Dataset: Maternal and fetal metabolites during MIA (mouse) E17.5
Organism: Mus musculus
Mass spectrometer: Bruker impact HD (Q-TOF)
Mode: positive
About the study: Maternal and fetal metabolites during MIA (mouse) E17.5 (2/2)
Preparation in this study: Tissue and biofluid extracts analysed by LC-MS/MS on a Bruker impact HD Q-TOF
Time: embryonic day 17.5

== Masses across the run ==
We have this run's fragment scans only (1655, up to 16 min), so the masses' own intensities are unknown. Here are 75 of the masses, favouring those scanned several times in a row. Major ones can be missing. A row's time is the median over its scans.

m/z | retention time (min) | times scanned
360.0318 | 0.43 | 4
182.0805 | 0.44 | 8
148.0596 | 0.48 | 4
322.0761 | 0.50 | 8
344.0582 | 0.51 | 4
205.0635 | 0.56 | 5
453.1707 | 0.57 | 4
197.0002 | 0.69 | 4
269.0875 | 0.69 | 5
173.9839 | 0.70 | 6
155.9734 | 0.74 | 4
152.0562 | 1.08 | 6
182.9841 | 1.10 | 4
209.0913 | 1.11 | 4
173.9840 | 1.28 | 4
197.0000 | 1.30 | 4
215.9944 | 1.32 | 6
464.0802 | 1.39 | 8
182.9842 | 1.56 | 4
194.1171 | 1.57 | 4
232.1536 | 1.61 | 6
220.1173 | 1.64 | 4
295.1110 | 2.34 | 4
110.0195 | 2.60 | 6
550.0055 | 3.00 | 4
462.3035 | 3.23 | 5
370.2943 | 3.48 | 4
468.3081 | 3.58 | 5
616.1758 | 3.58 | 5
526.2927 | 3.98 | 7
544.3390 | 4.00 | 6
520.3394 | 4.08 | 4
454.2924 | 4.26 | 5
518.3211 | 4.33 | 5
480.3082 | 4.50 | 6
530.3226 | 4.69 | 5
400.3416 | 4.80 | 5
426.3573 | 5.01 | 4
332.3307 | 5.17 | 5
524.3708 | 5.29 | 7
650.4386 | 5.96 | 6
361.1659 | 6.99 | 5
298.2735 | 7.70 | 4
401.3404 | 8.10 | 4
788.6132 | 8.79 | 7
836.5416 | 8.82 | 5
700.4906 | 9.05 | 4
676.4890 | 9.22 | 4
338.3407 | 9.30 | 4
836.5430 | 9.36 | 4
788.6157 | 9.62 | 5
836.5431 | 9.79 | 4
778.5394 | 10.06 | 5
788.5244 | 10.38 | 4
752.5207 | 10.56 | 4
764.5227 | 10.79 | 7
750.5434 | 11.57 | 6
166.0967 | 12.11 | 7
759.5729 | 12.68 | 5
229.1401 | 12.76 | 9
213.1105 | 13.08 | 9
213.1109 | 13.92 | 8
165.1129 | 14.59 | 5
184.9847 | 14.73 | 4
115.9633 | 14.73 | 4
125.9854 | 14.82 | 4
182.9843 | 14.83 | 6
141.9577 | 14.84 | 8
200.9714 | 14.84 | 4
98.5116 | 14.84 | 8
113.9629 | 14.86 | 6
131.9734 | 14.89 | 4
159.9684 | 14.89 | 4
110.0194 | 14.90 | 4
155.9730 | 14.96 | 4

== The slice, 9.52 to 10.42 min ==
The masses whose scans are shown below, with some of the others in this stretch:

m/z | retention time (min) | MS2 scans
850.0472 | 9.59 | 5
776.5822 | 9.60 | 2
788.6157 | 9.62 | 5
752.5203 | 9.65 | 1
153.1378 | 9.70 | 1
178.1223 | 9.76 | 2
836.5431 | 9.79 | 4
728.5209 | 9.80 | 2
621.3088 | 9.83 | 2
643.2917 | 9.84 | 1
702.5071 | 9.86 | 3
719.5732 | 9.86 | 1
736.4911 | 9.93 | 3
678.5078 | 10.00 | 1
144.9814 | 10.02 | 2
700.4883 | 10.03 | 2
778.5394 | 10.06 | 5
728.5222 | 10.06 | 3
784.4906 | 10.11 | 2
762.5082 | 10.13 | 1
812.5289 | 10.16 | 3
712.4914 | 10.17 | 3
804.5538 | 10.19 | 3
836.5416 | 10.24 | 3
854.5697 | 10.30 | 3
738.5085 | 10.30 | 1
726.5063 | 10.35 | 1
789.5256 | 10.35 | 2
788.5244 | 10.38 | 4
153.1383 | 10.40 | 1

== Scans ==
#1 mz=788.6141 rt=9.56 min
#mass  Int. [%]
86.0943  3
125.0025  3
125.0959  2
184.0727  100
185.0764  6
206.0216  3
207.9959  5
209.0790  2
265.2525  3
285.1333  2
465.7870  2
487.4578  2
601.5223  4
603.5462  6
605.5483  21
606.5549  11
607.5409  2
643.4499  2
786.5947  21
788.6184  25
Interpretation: [M+H]+ of PC 36:1, C44H86NO8P (rule-based lipid annotation).
Assigned peaks:
  184.0727: C5H15NO4P+
  605.5483: C39H73O4+
  606.5549: C35H77NO4P+
  788.6184: C44H87NO8P+ (precursor)

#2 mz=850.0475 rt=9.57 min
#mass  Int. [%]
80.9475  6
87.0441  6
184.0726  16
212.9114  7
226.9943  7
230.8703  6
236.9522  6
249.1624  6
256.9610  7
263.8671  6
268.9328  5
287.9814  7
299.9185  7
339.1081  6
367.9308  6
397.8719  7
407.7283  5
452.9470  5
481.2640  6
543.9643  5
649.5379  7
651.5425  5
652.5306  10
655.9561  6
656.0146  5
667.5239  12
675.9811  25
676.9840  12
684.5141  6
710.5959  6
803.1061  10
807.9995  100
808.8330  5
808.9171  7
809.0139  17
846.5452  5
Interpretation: Mass differences fit C3H6 to 807.9995. Fragments with one fitting formula: 87.0441 C4H7O2+.

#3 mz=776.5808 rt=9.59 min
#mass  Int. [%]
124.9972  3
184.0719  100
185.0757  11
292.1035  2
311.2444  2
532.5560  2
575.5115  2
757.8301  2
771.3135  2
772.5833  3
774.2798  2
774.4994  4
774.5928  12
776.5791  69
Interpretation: Best ion formula, uncertain: C42H83NO9P+. Confidence 0.59. Class: Glycerophospholipids.
Assigned peaks:
  184.0719: C5H15NO4P+
  776.5791: C42H83NO9P+ (precursor)

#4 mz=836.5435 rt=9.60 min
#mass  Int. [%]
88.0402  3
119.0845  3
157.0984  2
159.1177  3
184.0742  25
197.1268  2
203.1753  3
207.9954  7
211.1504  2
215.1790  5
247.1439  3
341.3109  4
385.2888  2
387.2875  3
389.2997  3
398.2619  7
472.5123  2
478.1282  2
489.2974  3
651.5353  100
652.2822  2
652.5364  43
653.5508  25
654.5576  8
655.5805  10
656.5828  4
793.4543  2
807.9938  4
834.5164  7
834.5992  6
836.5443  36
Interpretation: [M+H]+ of PS 40:6, C46H78NO10P (rule-based lipid annotation).
Assigned peaks:
  215.1790: C16H23+
  653.5508: C43H73O4+
  836.5443: C46H79NO10P+ (precursor)

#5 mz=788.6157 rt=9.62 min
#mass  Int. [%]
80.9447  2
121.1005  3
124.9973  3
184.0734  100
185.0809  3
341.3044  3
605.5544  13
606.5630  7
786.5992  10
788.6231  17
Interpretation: Lipid: PC 36:1 (C44H86NO8P, [M+H]+).
Assigned peaks:
  184.0734: C5H15NO4P+

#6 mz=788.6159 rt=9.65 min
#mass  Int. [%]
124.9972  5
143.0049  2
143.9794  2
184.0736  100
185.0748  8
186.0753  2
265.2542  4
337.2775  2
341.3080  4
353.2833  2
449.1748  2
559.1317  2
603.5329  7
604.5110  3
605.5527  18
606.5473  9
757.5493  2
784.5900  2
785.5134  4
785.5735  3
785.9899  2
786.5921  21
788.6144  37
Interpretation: PC 36:1, C44H86NO8P, [M+H]+; phosphatidylcholine by its class-specific fragments.
Assigned peaks:
  184.0736: C5H15NO4P+
  603.5329: C39H71O4+
  605.5527: C42H71NO+•
  788.6144: C44H87NO8P+ (precursor)

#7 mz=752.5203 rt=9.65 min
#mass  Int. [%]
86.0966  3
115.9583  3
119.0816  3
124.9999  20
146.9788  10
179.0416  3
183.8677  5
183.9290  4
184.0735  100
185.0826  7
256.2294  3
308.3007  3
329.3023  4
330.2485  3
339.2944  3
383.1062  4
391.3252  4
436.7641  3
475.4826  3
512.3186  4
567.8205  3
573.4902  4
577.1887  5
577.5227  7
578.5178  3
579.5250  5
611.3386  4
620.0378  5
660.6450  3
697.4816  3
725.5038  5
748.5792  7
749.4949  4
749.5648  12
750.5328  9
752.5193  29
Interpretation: Likely formula C42H74NO8P ([M+H]+, ion C42H75NO8P+). Confidence 0.87. Class: Glycerophospholipids.
Assigned peaks:
  124.9999: C2H6O4P+
  184.0735: C5H15NO4P+
  752.5193: C42H75NO8P+ (precursor)

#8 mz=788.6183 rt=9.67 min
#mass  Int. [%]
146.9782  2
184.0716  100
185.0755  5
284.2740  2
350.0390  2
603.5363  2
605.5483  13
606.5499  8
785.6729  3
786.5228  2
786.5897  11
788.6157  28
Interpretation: The ion is C44H87NO8P+. Confidence 0.98.
Assigned peaks:
  605.5483: C39H73O4+
  788.6157: C44H87NO8P+ (precursor)

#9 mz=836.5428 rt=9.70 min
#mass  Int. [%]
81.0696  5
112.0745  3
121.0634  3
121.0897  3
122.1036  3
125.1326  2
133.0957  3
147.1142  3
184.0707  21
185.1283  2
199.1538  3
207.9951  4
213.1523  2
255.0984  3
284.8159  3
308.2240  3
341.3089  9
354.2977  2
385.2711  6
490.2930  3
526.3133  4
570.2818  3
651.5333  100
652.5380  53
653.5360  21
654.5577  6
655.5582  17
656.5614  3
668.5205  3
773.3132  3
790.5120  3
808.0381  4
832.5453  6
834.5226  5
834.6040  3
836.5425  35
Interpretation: Fragments are those of a phosphatidylserine. Mass fits PS 40:6, C46H78NO10P, as [M+H]+. Only the total of carbons and double bonds is known.
Assigned peaks:
  81.0696: C6H9+
  651.5333: C43H71O4+
  836.5425: C46H79NO10P+ (precursor)

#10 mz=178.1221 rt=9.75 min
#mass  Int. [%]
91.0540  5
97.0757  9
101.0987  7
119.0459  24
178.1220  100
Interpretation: The ion is C11H16NO+.

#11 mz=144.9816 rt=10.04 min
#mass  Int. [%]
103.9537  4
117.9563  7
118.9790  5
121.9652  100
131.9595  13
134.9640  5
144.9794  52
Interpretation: Reads as inorganic or metal-containing ion. Confidence 0.80.

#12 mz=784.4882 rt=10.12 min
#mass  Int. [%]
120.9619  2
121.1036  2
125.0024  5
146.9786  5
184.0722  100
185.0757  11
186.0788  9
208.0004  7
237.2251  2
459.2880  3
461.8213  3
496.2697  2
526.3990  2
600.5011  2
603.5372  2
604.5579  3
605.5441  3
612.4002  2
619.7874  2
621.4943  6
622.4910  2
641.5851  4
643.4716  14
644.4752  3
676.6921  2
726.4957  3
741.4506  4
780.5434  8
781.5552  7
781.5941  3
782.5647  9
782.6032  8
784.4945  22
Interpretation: Best ion formula, uncertain: C43H72NNaO8P+. Confidence 0.57.
Assigned peaks:
  643.4716: C39H66NO4P+•
  784.4945: C43H72NNaO8P+ (precursor)

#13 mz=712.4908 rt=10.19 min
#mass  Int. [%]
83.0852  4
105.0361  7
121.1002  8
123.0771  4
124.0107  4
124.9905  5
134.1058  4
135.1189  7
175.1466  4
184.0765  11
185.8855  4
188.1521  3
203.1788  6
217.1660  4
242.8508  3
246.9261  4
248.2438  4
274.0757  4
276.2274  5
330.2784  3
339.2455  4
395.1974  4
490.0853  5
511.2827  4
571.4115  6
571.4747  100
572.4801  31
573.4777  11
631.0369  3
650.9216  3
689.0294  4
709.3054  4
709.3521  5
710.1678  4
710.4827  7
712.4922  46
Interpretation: The ion is C39H71NO8P+.

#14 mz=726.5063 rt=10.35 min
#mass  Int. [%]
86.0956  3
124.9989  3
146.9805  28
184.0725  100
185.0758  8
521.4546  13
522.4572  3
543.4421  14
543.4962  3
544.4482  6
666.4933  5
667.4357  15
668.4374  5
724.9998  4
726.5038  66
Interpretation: Best ion formula, uncertain: C38H74NNaO8P+. Confidence 0.88. Class: Glycerophospholipids. This scan alone may not settle the call.
Assigned peaks:
  146.9805: C2H5NaO4P+
  726.5038: C38H74NNaO8P+ (precursor)

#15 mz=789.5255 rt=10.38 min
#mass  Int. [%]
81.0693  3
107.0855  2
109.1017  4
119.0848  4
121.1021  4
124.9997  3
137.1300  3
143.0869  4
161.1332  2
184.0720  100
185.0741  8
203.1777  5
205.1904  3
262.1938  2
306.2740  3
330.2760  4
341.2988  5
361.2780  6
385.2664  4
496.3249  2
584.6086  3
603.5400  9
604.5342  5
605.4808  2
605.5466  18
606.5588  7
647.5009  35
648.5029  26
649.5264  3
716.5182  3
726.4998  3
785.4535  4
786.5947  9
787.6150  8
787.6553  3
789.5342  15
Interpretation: Best ion formula, uncertain: C45H75NO8P+. Confidence 0.89. Class: Glycerophospholipids. What was isolated is the M+1 isotope of that ion.

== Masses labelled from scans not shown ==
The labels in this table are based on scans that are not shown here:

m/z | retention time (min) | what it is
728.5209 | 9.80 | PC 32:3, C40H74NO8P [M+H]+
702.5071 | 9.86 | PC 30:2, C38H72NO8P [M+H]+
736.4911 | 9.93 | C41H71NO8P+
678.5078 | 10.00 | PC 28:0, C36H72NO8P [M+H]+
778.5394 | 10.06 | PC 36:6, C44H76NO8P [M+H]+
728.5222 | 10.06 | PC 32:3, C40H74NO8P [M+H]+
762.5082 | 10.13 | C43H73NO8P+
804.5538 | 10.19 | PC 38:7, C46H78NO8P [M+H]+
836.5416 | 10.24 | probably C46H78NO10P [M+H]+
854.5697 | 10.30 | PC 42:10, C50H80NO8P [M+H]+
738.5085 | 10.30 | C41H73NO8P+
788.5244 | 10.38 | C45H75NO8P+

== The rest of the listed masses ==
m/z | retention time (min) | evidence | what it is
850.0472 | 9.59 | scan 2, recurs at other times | unassigned (perhaps background, or a peak's tail)
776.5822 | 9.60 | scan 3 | tentatively C42H83NO9P+
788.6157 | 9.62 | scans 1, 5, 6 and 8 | PC 36:1, C44H86NO8P [M+H]+
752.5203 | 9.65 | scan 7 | probably C42H74NO8P [M+H]+
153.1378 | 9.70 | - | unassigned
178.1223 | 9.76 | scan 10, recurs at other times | probably C11H16NO+ (perhaps background, or a peak's tail)
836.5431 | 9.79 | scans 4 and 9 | PS 40:6, C46H78NO10P [M+H]+
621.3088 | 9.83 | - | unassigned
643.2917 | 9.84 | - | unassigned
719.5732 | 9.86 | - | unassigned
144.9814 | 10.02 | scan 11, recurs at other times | probably an inorganic or metal-containing ion (perhaps background, or a peak's tail)
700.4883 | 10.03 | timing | probably [M+Na]+ of the molecule that gives 678.5078 (PC 28:0)
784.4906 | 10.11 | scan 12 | tentatively C43H72NNaO8P+
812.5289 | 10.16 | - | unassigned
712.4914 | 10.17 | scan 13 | probably C39H71NO8P+
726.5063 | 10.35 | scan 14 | tentatively C38H74NNaO8P+
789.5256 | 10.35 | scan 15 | perhaps an isotope peak of C45H75NO8P+
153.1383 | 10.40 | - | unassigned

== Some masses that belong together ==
- At 10.00 min, 2 masses probably come from one molecule, PC 28:0 (C36H72NO8P): 678.5078 [M+H]+ and 700.4883 [M+Na]+.